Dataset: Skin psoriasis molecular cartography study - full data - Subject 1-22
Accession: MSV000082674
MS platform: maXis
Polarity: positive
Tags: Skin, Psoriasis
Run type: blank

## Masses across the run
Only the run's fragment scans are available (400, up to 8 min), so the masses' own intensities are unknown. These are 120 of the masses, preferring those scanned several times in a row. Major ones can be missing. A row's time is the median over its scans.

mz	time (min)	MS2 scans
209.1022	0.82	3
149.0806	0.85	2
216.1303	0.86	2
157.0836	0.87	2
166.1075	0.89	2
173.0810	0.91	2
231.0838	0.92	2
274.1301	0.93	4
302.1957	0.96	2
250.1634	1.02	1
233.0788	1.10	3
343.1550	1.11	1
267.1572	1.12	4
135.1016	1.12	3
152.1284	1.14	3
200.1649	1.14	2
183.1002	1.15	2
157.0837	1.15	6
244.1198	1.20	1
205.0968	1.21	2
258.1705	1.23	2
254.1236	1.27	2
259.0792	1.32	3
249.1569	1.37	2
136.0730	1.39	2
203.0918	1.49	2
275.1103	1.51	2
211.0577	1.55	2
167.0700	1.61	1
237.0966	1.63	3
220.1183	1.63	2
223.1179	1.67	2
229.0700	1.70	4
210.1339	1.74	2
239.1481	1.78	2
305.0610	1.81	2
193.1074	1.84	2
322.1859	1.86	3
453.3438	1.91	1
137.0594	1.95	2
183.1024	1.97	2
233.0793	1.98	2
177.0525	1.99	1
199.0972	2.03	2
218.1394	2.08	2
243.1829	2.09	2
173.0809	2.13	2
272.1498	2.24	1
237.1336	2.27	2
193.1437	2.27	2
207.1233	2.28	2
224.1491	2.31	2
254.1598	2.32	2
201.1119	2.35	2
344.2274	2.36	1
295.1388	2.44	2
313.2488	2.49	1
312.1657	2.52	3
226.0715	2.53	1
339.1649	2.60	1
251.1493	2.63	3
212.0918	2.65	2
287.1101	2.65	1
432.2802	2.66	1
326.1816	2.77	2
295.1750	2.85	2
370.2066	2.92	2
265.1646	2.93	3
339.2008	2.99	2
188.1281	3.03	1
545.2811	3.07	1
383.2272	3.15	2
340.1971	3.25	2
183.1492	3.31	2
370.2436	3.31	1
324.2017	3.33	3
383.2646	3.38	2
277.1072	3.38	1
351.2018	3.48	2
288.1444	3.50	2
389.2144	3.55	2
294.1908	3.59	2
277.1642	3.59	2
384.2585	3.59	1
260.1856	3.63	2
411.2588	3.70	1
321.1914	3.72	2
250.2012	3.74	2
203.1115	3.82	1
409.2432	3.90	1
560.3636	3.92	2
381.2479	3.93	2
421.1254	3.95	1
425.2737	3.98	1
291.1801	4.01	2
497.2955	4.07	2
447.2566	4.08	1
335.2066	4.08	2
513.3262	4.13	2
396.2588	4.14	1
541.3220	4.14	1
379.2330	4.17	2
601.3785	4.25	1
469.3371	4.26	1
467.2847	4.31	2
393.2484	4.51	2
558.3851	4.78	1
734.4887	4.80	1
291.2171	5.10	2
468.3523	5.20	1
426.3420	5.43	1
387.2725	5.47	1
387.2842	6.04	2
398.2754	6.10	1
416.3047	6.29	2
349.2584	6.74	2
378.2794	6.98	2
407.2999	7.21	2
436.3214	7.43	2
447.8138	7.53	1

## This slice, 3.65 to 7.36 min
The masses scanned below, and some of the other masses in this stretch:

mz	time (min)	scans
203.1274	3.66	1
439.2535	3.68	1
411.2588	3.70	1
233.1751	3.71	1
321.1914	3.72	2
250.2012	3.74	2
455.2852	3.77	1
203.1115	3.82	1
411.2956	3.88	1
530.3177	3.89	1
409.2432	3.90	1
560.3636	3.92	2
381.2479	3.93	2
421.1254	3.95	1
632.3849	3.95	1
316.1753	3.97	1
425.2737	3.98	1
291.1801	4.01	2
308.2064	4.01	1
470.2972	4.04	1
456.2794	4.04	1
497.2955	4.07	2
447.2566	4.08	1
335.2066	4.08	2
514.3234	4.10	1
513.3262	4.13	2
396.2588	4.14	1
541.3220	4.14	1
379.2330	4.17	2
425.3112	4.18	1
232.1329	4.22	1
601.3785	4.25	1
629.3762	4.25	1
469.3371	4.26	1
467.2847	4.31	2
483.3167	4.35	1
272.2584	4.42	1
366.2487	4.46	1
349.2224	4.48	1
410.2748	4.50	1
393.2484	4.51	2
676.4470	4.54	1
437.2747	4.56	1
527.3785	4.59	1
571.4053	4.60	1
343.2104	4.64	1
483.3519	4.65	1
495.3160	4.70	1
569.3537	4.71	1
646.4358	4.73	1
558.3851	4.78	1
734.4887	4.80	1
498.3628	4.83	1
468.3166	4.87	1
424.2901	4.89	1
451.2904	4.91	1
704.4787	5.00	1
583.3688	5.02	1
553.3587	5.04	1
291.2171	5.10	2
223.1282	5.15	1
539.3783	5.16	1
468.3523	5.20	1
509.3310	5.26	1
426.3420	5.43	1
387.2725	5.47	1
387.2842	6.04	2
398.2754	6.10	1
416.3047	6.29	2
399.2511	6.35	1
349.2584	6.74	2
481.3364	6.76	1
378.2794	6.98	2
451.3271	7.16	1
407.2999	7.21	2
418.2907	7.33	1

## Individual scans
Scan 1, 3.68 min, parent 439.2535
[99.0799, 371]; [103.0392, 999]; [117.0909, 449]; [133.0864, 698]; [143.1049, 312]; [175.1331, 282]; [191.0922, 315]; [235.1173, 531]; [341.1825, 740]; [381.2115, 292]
Ion C20H39O10+, likely [M+H]+ of C20H38O10; structure open. (p = 0.82).
Assigned peaks:
- 99.0799 C6H11O+
- 103.0392 C4H7O3+
- 117.0909 C6H13O2+
- 133.0864 C6H13O3+
- 175.1331 C9H19O3+
- 191.0922 C8H15O5+
- 235.1173 C10H19O6+
- 341.1825 C14H29O9+ (loss of C6H10O)
- 381.2115 C17H33O9+ (loss of C3H6O)

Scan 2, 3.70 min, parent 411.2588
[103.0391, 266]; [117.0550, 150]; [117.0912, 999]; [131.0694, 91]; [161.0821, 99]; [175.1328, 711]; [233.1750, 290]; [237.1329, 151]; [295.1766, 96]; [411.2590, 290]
Ion formula probably C19H39O9+. (p = 0.71).
Assigned peaks:
- 103.0391 C4H7O3+
- 117.0550 C5H9O3+
- 117.0912 C6H13O2+
- 131.0694 C6H11O3+
- 175.1328 C9H19O3+
- 233.1750 C12H25O4+ (loss of C7H14O5)
- 237.1329 C10H21O6+ (loss of C9H18O3)
- 295.1766 C13H27O7+ (loss of C6H12O2)
- 411.2590 C19H39O9+ precursor

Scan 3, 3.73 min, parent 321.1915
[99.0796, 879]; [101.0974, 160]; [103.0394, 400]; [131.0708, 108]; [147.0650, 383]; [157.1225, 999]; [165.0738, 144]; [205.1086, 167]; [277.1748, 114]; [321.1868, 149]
Ion formula probably C15H29O7+. (p = 0.61).
Assigned peaks:
- 99.0796 C6H11O+
- 103.0394 C4H7O3+
- 131.0708 C6H11O3+ (loss of C9H18O4)
- 147.0650 C6H11O4+ (loss of C9H18O3)
- 157.1225 C9H17O2+ (loss of C6H12O5)
- 321.1868 C15H29O7+ precursor

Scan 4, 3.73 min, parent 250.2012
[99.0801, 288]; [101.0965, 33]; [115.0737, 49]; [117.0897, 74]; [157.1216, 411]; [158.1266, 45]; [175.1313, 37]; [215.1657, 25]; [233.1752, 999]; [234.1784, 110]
Ion C12H28NO4+, likely [M+NH4]+ of C12H24O4; structure open. (p = 0.97).
Assigned peaks:
- 99.0801 C6H11O+
- 117.0897 C6H13O2+ (loss of C6H15NO2)
- 157.1216 C9H17O2+
- 233.1752 C12H25O4+ (loss of NH3)

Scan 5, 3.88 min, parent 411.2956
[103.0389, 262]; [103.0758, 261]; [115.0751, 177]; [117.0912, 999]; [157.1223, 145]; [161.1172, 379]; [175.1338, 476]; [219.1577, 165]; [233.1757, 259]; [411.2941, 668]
Ion C20H43O8+, likely [M+H]+ of C20H42O8; structure open. (p = 0.88).
Assigned peaks:
- 103.0389 C4H7O3+
- 103.0758 C5H11O2+
- 115.0751 C6H11O2+
- 117.0912 C6H13O2+
- 157.1223 C9H17O2+
- 161.1172 C8H17O3+
- 175.1338 C9H19O3+
- 219.1577 C11H23O4+ (loss of C9H20O4)
- 233.1757 C12H25O4+ (loss of C8H18O4)
- 411.2941 C20H43O8+ precursor

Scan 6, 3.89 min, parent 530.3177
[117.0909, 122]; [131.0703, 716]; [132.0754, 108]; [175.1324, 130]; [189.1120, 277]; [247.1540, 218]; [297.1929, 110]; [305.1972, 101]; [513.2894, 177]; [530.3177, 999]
Precursor loses NH3 to 513.2894.

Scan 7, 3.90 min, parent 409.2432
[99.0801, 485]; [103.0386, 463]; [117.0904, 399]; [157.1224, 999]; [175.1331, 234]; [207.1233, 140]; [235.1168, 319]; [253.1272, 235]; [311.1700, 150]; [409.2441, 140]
Ion formula probably C19H37O9+. (p = 0.65).
Assigned peaks:
- 99.0801 C6H11O+
- 103.0386 C4H7O3+
- 117.0904 C6H13O2+
- 157.1224 C9H17O2+
- 175.1331 C9H19O3+
- 207.1233 C9H19O5+
- 235.1168 C10H19O6+ (loss of C9H18O3)
- 253.1272 C10H21O7+ (loss of C9H16O2)
- 311.1700 C13H27O8+ (loss of C6H10O)
- 409.2441 C19H37O9+ precursor

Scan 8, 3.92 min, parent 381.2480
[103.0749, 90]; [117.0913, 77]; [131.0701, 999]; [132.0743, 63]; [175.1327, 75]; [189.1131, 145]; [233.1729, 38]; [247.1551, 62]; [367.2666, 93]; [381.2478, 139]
Ion C18H37O8+, likely [M+H]+ of C18H36O8; structure open. (p = 0.98). Likely class: Organooxygen compounds.
Chance of each structure for C18H36O8 [M+H]+:
- CC(O)COC(C)COC(C)COC(C)COC(C)COC(C)C(=O)O (in silico) 0.15
- CC(O)COC(C)COC(C)COC(C)C(=O)OC(C)COC(C)CO 0.09
- CC(O)COC(C)COC(C)COC(C)COC(C)COCCC(=O)O 0.04
- other 0.72
Assigned peaks:
- 103.0749 C5H11O2+
- 117.0913 C6H13O2+
- 131.0701 C6H11O3+
- 175.1327 C9H19O3+
- 189.1131 C9H17O4+ (loss of C9H20O4)
- 247.1551 C12H23O5+ (loss of C6H14O3)
- 381.2478 C18H37O8+ precursor

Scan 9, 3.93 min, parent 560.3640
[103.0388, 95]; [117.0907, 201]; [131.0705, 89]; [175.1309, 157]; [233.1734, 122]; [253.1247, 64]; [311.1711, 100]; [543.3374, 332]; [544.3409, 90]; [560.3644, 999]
Ion C25H54NO12+, likely [M+NH4]+ of C25H50O12; structure open. (p = 0.96).
Assigned peaks:
- 103.0388 C4H7O3+
- 117.0907 C6H13O2+
- 131.0705 C6H11O3+
- 233.1734 C12H25O4+
- 311.1711 C13H27O8+
- 543.3374 C25H51O12+ (loss of NH3)
- 560.3644 C25H54NO12+ precursor

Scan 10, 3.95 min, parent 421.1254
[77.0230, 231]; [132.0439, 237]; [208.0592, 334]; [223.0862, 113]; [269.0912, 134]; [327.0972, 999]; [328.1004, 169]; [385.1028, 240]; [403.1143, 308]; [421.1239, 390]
Precursor loses H2O to 403.1143, 2 H2O to 385.1028. By mass alone: 77.0230 C2H5O3+. Formula candidates: C19H21N2O9+ 0.42.

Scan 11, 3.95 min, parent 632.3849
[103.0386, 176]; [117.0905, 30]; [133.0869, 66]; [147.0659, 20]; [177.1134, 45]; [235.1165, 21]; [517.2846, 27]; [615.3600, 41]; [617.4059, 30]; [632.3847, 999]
Precursor loses NH3 to 615.3600. By mass alone: 103.0386 C4H7O3+.

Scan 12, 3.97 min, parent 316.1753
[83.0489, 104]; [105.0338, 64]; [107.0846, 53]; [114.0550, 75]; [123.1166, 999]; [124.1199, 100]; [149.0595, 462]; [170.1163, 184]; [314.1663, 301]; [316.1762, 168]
Precursor loses C6H10O4 to 170.1163. By mass alone: 123.1166 C9H15+, 114.0550 C5H8NO2+.

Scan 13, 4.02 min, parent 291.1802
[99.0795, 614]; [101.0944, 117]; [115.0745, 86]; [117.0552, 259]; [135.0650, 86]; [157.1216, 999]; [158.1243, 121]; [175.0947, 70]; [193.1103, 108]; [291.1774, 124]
The ion is C14H27O6+. Another ion of the same compound would help confirm this. (p = 0.97).
Assigned peaks:
- 99.0795 C6H11O+ (loss of C8H16O5)
- 115.0745 C6H11O2+ (loss of C8H16O4)
- 117.0552 C5H9O3+ (loss of C9H18O3)
- 135.0650 C5H11O4+ (loss of C9H16O2)
- 157.1216 C9H17O2+ (loss of C5H10O4)
- 291.1774 C14H27O6+ precursor

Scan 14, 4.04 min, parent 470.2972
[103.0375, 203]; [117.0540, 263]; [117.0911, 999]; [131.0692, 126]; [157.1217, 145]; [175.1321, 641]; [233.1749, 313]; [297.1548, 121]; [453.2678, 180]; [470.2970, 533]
Ion C21H44NO10+, likely [M+NH4]+ of C21H40O10; structure open. A better scan would help confirm this. (p = 0.81).
Chance of each structure for C21H40O10 [M+NH4]+:
- C=CCOCC(C)OCC(C)OCCOCCOCCOCCOCCOCC(=O)O (in silico) 0.12
- other 0.88
Assigned peaks:
- 117.0540 C5H9O3+
- 117.0911 C6H13O2+
- 131.0692 C6H11O3+
- 157.1217 C9H17O2+
- 175.1321 C9H19O3+
- 233.1749 C12H25O4+
- 297.1548 C12H25O8+ (loss of C9H19NO2)
- 453.2678 C21H41O10+ (loss of NH3)
- 470.2970 C21H44NO10+ precursor

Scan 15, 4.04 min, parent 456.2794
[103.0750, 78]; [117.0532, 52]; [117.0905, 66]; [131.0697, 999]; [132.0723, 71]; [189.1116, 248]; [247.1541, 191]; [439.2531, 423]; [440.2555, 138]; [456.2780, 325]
Ion C20H42NO10+, likely [M+NH4]+ of C20H38O10; structure open. (p = 0.73).
Assigned peaks:
- 103.0750 C5H11O2+
- 117.0905 C6H13O2+
- 131.0697 C6H11O3+
- 189.1116 C9H17O4+
- 247.1541 C12H23O5+
- 439.2531 C20H39O10+ (loss of NH3)
- 456.2780 C20H42NO10+ precursor

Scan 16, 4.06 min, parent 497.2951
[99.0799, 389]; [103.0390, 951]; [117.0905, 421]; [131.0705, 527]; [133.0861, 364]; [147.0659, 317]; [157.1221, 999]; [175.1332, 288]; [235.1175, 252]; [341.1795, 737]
Ion C23H45O11+, likely [M+H]+ of C23H44O11; structure open. (p = 0.88). Likely class: Carboxylic acids and derivatives.
Assigned peaks:
- 99.0799 C6H11O+
- 103.0390 C4H7O3+
- 117.0905 C6H13O2+
- 131.0705 C6H11O3+
- 133.0861 C6H13O3+
- 147.0659 C6H11O4+
- 157.1221 C9H17O2+
- 175.1332 C9H19O3+
- 235.1175 C10H19O6+
- 341.1795 C14H29O9+ (loss of C9H16O2)

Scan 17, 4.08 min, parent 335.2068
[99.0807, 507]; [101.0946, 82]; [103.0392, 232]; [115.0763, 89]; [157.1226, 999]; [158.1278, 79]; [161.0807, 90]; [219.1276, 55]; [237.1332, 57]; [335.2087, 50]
Ion C16H31O7+, likely [M+H]+ of C16H30O7; structure open. (p = 0.85).
Assigned peaks:
- 99.0807 C6H11O+
- 103.0392 C4H7O3+
- 115.0763 C6H11O2+
- 157.1226 C9H17O2+ (loss of C7H14O5)
- 161.0807 C7H13O4+ (loss of C9H18O3)
- 237.1332 C10H21O6+ (loss of C6H10O)
- 335.2087 C16H31O7+ precursor

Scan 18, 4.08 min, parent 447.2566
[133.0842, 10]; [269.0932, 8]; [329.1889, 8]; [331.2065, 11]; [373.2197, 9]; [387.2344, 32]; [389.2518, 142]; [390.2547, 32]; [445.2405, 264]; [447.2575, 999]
Ion formula probably C20H40NaO9+. Another ion of the same compound would help confirm this.

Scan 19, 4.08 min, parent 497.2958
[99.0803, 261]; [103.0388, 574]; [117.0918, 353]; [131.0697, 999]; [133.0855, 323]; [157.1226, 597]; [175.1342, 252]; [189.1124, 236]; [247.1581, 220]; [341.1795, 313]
Ion C23H45O11+, likely [M+H]+ of C23H44O11; structure open. (p = 0.86). Likely class: Carboxylic acids and derivatives.
Assigned peaks:
- 99.0803 C6H11O+
- 103.0388 C4H7O3+
- 117.0918 C6H13O2+
- 131.0697 C6H11O3+
- 133.0855 C6H13O3+
- 157.1226 C9H17O2+
- 189.1124 C9H17O4+
- 341.1795 C14H29O9+ (loss of C9H16O2)

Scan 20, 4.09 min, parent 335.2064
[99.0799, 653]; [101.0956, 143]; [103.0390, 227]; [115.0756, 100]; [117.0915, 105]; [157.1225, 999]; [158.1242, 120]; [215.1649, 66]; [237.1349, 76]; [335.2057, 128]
Ion C16H31O7+, likely [M+H]+ of C16H30O7; structure open. (p = 0.85).
Assigned peaks:
- 99.0799 C6H11O+
- 101.0956 C6H13O+
- 103.0390 C4H7O3+
- 115.0756 C6H11O2+
- 117.0915 C6H13O2+
- 157.1225 C9H17O2+ (loss of C7H14O5)
- 215.1649 C12H23O3+ (loss of C4H8O4)
- 237.1349 C10H21O6+ (loss of C6H10O)
- 335.2057 C16H31O7+ precursor

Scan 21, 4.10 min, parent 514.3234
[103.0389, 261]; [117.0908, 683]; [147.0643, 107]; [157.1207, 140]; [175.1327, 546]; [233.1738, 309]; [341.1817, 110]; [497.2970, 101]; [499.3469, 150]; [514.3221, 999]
Elutes with scan 16, and together they fit one molecule, C23H44O11, as [M+H]+ there and [M+NH4]+ here. The ion is then C23H48NO11+.
Assigned peaks:
- 103.0389 C4H7O3+
- 117.0908 C6H13O2+
- 147.0643 C6H11O4+
- 175.1327 C9H19O3+
- 233.1738 C12H25O4+
- 341.1817 C14H29O9+ (loss of C9H19NO2)
- 497.2970 C23H45O11+ (loss of NH3)
- 514.3221 C23H48NO11+ precursor

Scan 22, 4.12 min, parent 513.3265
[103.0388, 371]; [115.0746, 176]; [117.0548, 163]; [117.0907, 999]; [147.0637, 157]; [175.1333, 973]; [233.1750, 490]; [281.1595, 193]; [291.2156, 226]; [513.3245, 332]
Ion C24H49O11+, likely [M+H]+ of C24H48O11; structure open. (p = 0.88).
Assigned peaks:
- 103.0388 C4H7O3+
- 115.0746 C6H11O2+
- 117.0548 C5H9O3+
- 117.0907 C6H13O2+
- 175.1333 C9H19O3+
- 233.1750 C12H25O4+
- 281.1595 C12H25O7+
- 291.2156 C15H31O5+
- 513.3245 C24H49O11+ precursor

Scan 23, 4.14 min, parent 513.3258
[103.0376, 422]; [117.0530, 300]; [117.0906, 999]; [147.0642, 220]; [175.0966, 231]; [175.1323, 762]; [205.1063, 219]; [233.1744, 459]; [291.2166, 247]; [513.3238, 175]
Ion C24H49O11+, likely [M+H]+ of C24H48O11; structure open. (p = 0.87).
Assigned peaks:
- 103.0376 C4H7O3+
- 117.0906 C6H13O2+
- 147.0642 C6H11O4+
- 175.0966 C8H15O4+
- 175.1323 C9H19O3+
- 205.1063 C9H17O5+
- 233.1744 C12H25O4+
- 291.2166 C15H31O5+
- 513.3238 C24H49O11+ precursor

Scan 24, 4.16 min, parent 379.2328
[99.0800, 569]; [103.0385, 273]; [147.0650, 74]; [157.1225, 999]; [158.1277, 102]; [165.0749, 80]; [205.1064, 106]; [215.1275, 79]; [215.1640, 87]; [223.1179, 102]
Ion C18H35O8+, likely [M+H]+ of C18H34O8; structure open. (p = 0.83).
Assigned peaks:
- 99.0800 C6H11O+
- 103.0385 C4H7O3+
- 147.0650 C6H11O4+
- 157.1225 C9H17O2+
- 165.0749 C6H13O5+
- 205.1064 C9H17O5+ (loss of C9H18O3)
- 215.1275 C11H19O4+ (loss of C7H16O4)
- 215.1640 C12H23O3+ (loss of C6H12O5)
- 223.1179 C9H19O6+ (loss of C9H16O2)

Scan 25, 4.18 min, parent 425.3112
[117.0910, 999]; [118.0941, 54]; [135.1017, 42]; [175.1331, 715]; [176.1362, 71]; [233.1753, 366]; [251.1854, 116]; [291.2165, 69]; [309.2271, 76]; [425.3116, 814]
Tentatively PPG (7), CC(O)COC(C)COC(C)COC(C)COC(C)COC(C)COC(C)CO (C21H44O8, [M+H]+). (p = 0.67). Likely class: Organooxygen compounds.
Chance of each structure for C21H44O8 [M+H]+:
- PPG (7), CC(O)COC(C)COC(C)COC(C)COC(C)COC(C)COC(C)CO 0.67
- CC(O)COCC(C)OCC(C)OCC(C)OCC(C)OCC(C)OCC(C)O 0.07
- OCCCOCCCOCCCOCCCOCCCOCCCOCCCO 0.06
- other 0.20
Assigned peaks:
- 117.0910 C6H13O2+
- 135.1017 C6H15O3+
- 175.1331 C9H19O3+
- 233.1753 C12H25O4+ (loss of C9H20O4)
- 251.1854 C12H27O5+ (loss of C9H18O3)
- 291.2165 C15H31O5+ (loss of C6H14O3)
- 309.2271 C15H33O6+ (loss of C6H12O2)
- 425.3116 C21H45O8+ precursor

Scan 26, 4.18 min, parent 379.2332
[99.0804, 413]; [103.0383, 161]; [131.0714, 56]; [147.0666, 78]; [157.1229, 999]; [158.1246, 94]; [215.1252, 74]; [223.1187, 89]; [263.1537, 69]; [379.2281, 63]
Ion C18H35O8+, likely [M+H]+ of C18H34O8; structure open. (p = 0.82).
Assigned peaks:
- 99.0804 C6H11O+
- 103.0383 C4H7O3+
- 131.0714 C6H11O3+
- 157.1229 C9H17O2+
- 223.1187 C9H19O6+ (loss of C9H16O2)
- 379.2281 C18H35O8+ precursor

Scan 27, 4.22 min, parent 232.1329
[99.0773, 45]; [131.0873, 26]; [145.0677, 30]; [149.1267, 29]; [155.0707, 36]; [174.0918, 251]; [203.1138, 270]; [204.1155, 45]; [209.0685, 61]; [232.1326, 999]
Ion C14H18NO2+, likely [M+H]+ of C14H17NO2; structure open.

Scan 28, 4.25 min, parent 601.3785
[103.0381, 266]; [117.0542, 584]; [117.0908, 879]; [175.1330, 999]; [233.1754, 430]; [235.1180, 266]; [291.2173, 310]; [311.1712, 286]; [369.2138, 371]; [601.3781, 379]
Ion formula probably C28H57O13+. (p = 0.59).
Chance of each structure for C28H56O13 [M+H]+:
- CC(O)COC(=O)OC(C)COC(C)COC(C)COCC(COCC(C)OCC(C)O)OCC(C)OCC(C)O 0.10
- other 0.90
Assigned peaks:
- 103.0381 C4H7O3+
- 117.0542 C5H9O3+
- 117.0908 C6H13O2+
- 175.1330 C9H19O3+
- 233.1754 C12H25O4+
- 235.1180 C10H19O6+
- 291.2173 C15H31O5+
- 311.1712 C13H27O8+
- 369.2138 C16H33O9+
- 601.3781 C28H57O13+ precursor

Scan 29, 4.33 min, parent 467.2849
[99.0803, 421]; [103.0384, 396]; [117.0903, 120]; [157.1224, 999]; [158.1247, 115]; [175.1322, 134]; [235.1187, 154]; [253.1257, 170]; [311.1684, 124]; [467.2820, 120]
Ion C22H43O10+, likely [M+H]+ of C22H42O10; structure open. (p = 0.94). Likely class: Carboxylic acids and derivatives.
Assigned peaks:
- 99.0803 C6H11O+
- 103.0384 C4H7O3+
- 117.0903 C6H13O2+
- 157.1224 C9H17O2+
- 175.1322 C9H19O3+
- 235.1187 C10H19O6+
- 311.1684 C13H27O8+ (loss of C9H16O2)
- 467.2820 C22H43O10+ precursor

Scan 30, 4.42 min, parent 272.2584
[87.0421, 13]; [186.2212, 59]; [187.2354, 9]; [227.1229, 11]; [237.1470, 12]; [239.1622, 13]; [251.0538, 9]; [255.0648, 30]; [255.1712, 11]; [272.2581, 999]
The ion is C16H34NO2+.

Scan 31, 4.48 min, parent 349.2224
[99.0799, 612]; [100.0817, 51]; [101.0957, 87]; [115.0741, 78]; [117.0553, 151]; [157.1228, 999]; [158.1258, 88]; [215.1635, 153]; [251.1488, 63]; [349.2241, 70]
Ion formula probably C17H33O7+. (p = 0.69).
Assigned peaks:
- 99.0799 C6H11O+
- 101.0957 C6H13O+
- 115.0741 C6H11O2+
- 117.0553 C5H9O3+
- 157.1228 C9H17O2+ (loss of C8H16O5)
- 215.1635 C12H23O3+ (loss of C5H10O4)
- 251.1488 C11H23O6+ (loss of C6H10O)
- 349.2241 C17H33O7+ precursor

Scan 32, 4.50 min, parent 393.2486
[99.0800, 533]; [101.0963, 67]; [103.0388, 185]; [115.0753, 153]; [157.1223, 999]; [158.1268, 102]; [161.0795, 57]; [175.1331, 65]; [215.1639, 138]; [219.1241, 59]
Ion C19H37O8+, likely [M+H]+ of C19H36O8; structure open. (p = 0.79).
Assigned peaks:
- 99.0800 C6H11O+
- 101.0963 C6H13O+
- 103.0388 C4H7O3+
- 115.0753 C6H11O2+
- 157.1223 C9H17O2+
- 161.0795 C7H13O4+
- 175.1331 C9H19O3+
- 215.1639 C12H23O3+ (loss of C7H14O5)
- 219.1241 C10H19O5+ (loss of C9H18O3)

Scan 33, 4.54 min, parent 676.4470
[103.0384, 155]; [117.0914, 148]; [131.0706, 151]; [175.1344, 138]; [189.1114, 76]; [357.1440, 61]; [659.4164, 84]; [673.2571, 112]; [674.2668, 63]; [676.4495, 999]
By mass alone: 103.0384 C4H7O3+.

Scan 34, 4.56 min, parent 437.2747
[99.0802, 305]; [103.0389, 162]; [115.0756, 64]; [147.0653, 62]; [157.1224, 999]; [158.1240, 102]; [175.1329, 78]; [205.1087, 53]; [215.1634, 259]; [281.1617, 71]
Ion C21H41O9+, likely [M+H]+ of C21H40O9; structure open. (p = 0.87).
Chance of each structure for C21H40O9 [M+H]+:
- C=CCOCC(C)OCC(C)OCC(C)OCC(C)OCCOCCOCC(=O)O (in silico) 0.10
- other 0.90
Assigned peaks:
- 99.0802 C6H11O+
- 103.0389 C4H7O3+
- 115.0756 C6H11O2+
- 147.0653 C6H11O4+
- 157.1224 C9H17O2+
- 175.1329 C9H19O3+
- 215.1634 C12H23O3+

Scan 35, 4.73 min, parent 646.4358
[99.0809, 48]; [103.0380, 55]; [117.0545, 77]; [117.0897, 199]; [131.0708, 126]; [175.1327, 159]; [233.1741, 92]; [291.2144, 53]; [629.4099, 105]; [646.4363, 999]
Precursor loses NH3 to 629.4099. By mass alone: 131.0708 C6H11O3+, 117.0545 C5H9O3+, 103.0380 C4H7O3+. Formula candidates: C30H64NO13+ 0.35.

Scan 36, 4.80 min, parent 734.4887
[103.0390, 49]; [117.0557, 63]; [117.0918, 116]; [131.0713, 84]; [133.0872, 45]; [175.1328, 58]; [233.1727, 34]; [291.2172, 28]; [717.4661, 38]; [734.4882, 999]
Precursor loses NH3 to 717.4661. By mass alone: 117.0918 C6H13O2+, 103.0390 C4H7O3+.

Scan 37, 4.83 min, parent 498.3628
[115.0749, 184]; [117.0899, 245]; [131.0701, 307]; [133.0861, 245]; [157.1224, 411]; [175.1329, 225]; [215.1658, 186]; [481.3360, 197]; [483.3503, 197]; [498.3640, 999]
Ion formula probably C24H52NO9+. This spectrum alone may not be enough to confirm it. (p = 0.56).
Assigned peaks:
- 115.0749 C6H11O2+
- 117.0899 C6H13O2+
- 131.0701 C6H11O3+
- 133.0861 C6H13O3+
- 157.1224 C9H17O2+
- 175.1329 C9H19O3+
- 215.1658 C15H21N+•
- 481.3360 C24H49O9+ (loss of NH3)
- 498.3640 C24H52NO9+ precursor

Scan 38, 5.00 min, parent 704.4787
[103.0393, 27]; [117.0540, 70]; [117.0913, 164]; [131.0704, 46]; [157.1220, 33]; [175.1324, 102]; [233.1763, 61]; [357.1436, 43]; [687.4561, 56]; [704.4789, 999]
By mass alone: 117.0540 C5H9O3+, 103.0393 C4H7O3+. Formula candidates: C33H70NO14+ 0.19; C39H66N3O8+ 0.10.

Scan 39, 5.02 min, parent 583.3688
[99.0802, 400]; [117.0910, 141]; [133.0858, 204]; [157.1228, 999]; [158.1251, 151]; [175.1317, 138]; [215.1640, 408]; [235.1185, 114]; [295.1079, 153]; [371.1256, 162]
Ion formula probably C28H55O12+. (p = 0.57).
Chance of each structure for C28H54O12 [M+H]+:
- CCCCCCC(=O)OCCOCCOCCOCCOCCOCCOCCOCCOCCC(=O)OCC 0.08
- CCCCCC(=O)OCCOCCOCCOCCOCCOCCOCCOCCOCCOC(=O)CCC 0.08
- C1CCC(OCCOCCOCCOCCOCCOCCOCCOCCOCCOC2CCCCO2)OC1 0.06
- CCCCCC(=O)OCCOCCOCCOCCOCCOCCOCCOCCOCC(=O)OC(C)(C)C 0.04
- CCCCCCCC(=O)OCCOCCOCCOCCOCCOCCOCCOCCOCCOC(C)=O 0.04
- other 0.70
Assigned peaks:
- 99.0802 C6H11O+
- 117.0910 C6H13O2+
- 133.0858 C6H13O3+
- 157.1228 C9H17O2+
- 175.1317 C9H19O3+
- 215.1640 C12H23O3+
- 235.1185 C10H19O6+

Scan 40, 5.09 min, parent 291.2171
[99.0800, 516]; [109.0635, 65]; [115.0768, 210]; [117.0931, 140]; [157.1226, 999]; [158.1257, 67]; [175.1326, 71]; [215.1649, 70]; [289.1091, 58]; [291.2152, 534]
Formula candidates: C15H31O5+ 0.69. The first would be C15H30O5 as [M+H]+. Under C15H31O5+: peaks explained: 215.1649 C12H23O3+, 175.1326 C9H19O3+, 157.1226 C9H17O2+, 109.0635 C7H9O+, 99.0800 C6H11O+.

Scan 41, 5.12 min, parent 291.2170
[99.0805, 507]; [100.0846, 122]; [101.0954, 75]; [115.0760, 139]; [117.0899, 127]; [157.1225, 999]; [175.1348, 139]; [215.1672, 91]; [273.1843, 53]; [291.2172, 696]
Formula candidates: C15H31O5+ 0.61. The first would be C15H30O5 as [M+H]+. Under C15H31O5+: assigned ions: 157.1225 C9H17O2+, 117.0899 C6H13O2+, 115.0760 C6H11O2+, 101.0954 C6H13O+, 99.0805 C6H11O+.

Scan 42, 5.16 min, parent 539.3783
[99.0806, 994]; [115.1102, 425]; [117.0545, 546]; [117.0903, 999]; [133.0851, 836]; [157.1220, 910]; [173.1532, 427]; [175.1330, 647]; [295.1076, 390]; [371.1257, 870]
By mass alone: 117.0545 C5H9O3+. Formula candidates: C27H55O10+ 0.33.

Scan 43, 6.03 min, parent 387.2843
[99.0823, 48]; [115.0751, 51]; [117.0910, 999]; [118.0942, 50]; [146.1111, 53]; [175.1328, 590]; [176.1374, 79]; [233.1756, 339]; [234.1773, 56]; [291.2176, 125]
Formula candidates: C20H39N2O5+ 0.47.

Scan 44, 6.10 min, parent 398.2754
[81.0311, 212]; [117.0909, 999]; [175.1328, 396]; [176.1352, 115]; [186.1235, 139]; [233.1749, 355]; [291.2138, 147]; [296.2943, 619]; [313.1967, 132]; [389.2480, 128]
Unknown.

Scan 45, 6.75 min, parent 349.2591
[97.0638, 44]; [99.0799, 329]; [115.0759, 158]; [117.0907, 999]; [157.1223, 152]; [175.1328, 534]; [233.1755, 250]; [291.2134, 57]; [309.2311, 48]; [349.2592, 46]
The ion is C18H37O6+. (p = 1.00).
Assigned peaks:
- 97.0638 C6H9O+
- 99.0799 C6H11O+
- 115.0759 C6H11O2+
- 117.0907 C6H13O2+
- 157.1223 C9H17O2+ (loss of C9H20O4)
- 175.1328 C9H19O3+ (loss of C9H18O3)
- 233.1755 C12H25O4+ (loss of C6H12O2)
- 349.2592 C18H37O6+ precursor

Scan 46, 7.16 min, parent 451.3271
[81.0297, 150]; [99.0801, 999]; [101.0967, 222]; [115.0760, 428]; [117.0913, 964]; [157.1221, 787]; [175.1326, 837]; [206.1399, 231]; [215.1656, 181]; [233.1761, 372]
Ion C23H47O8+, likely [M+H]+ of C23H46O8; structure open. (p = 0.71).
Assigned peaks:
- 99.0801 C6H11O+
- 101.0967 C6H13O+
- 115.0760 C6H11O2+
- 117.0913 C6H13O2+
- 157.1221 C9H17O2+
- 175.1326 C9H19O3+
- 215.1656 C12H23O3+
- 233.1761 C12H25O4+

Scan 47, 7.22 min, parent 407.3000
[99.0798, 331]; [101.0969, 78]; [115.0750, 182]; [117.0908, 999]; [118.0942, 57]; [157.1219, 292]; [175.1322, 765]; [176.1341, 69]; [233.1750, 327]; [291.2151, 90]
The ion is C21H43O7+. (p = 0.99). Likely class: Organooxygen compounds.
Chance of each structure:
- PPG (7), CC(O)COC(C)COC(C)COC(C)COC(C)COC(C)COC(C)CO as [M+H-H2O]+ 0.07
- C=CCOCC(C)OCC(C)OCC(C)OCC(C)OCC(C)OCC(C)O as [M+H]+ 0.03
- other 0.90
Assigned peaks:
- 99.0798 C6H11O+
- 101.0969 C6H13O+
- 115.0750 C6H11O2+
- 117.0908 C6H13O2+
- 157.1219 C9H17O2+
- 175.1322 C9H19O3+
- 233.1750 C12H25O4+ (loss of C9H18O3)
- 291.2151 C15H31O5+ (loss of C6H12O2)

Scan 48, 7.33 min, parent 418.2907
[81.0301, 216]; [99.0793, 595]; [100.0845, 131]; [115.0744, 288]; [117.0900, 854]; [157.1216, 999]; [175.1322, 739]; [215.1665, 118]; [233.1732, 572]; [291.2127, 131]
Formula candidates: C20H40N3O6+ 0.08.

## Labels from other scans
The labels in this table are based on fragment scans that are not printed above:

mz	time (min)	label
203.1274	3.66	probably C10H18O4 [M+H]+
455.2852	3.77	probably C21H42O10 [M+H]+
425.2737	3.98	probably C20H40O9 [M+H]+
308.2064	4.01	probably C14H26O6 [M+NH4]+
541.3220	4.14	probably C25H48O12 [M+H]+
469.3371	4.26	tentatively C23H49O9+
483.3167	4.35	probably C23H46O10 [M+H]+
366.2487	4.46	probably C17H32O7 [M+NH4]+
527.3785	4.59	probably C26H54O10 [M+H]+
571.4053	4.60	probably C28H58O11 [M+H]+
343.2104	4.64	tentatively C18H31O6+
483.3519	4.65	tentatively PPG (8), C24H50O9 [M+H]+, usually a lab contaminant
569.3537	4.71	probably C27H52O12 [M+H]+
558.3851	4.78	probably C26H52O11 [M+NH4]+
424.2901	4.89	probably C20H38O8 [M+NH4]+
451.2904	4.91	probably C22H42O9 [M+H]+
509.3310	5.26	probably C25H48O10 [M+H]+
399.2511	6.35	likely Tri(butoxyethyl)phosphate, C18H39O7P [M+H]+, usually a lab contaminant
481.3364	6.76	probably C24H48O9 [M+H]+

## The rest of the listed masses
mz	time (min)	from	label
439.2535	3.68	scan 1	probably C20H38O10 [M+H]+, in a PEG-type series, so probably a contaminant
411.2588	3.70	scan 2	tentatively C19H39O9+
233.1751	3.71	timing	probably [M+H]+ of the molecule that gives 250.2012 (C12H24O4)
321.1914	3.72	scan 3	tentatively C15H29O7+
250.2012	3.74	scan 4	probably C12H24O4 [M+NH4]+
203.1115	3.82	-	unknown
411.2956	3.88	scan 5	probably C20H42O8 [M+H]+
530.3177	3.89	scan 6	unknown
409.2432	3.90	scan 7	tentatively C19H37O9+
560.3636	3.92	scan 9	probably C25H50O12 [M+NH4]+
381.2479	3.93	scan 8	probably C18H36O8 [M+H]+
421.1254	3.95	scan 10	unknown
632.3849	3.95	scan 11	unknown
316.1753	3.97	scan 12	unknown
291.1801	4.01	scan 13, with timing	probably [M+H]+ of the molecule that gives 308.2064 (C14H26O6)
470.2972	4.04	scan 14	probably C21H40O10 [M+NH4]+
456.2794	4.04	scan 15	probably C20H38O10 [M+NH4]+
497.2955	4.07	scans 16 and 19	probably C23H44O11 [M+H]+
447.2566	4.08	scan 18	tentatively C20H40NaO9+
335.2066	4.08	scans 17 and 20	probably C16H30O7 [M+H]+
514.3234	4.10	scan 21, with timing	probably [M+NH4]+ of the molecule that gives 497.2955 (C23H44O11)
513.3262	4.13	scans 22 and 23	probably C24H48O11 [M+H]+
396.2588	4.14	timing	probably [M+NH4]+ of the molecule that gives 379.2330 (C18H34O8)
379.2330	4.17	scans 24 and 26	probably C18H34O8 [M+H]+
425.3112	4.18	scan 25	tentatively PPG (7), C21H44O8 [M+H]+, usually a lab contaminant
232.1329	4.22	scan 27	probably C14H17NO2 [M+H]+
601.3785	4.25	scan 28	tentatively C28H57O13+
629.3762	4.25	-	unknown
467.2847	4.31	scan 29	probably C22H42O10 [M+H]+
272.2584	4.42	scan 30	probably C16H34NO2+
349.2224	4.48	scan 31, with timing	probably [M+H]+ of the molecule that gives 366.2487 (C17H32O7)
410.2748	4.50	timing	probably [M+NH4]+ of the molecule that gives 393.2484 (C19H36O8)
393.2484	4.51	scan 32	probably C19H36O8 [M+H]+
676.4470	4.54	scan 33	unknown
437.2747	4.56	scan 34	probably C21H40O9 [M+H]+
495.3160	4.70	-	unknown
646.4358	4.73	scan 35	unknown
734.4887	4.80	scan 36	unknown
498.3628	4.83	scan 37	tentatively C24H52NO9+
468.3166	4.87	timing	probably [M+NH4]+ of the molecule that gives 451.2904 (C22H42O9)
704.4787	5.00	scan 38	unknown
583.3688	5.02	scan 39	tentatively C28H55O12+
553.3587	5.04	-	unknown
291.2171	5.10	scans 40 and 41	unknown
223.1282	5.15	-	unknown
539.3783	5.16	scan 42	unknown
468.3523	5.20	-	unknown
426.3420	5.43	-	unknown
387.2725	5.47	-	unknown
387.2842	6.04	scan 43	unknown
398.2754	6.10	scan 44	unknown
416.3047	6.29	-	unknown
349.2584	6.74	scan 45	C18H37O6+
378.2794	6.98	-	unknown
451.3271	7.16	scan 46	probably C23H46O8 [M+H]+
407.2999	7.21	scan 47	C21H43O7+
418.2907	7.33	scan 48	unknown

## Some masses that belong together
- At 3.74 min, 2 masses probably come from one molecule, C12H24O4: 250.2012 [M+NH4]+ and 233.1751 [M+H]+.
- At 4.01 min, 2 masses probably come from one molecule, C14H26O6: 308.2064 [M+NH4]+ and 291.1801 [M+H]+.
- At 4.07 min, 2 masses probably come from one molecule, C23H44O11: 497.2955 [M+H]+ and 514.3234 [M+NH4]+.
- At 4.17 min, 2 masses probably come from one molecule, C18H34O8: 379.2330 [M+H]+ and 396.2588 [M+NH4]+.
- At 4.46 min, 2 masses probably come from one molecule, C17H32O7: 366.2487 [M+NH4]+ and 349.2224 [M+H]+.
- At 4.51 min, 2 masses probably come from one molecule, C19H36O8: 393.2484 [M+H]+ and 410.2748 [M+NH4]+.
- At 4.91 min, 2 masses probably come from one molecule, C22H42O9: 451.2904 [M+H]+ and 468.3166 [M+NH4]+.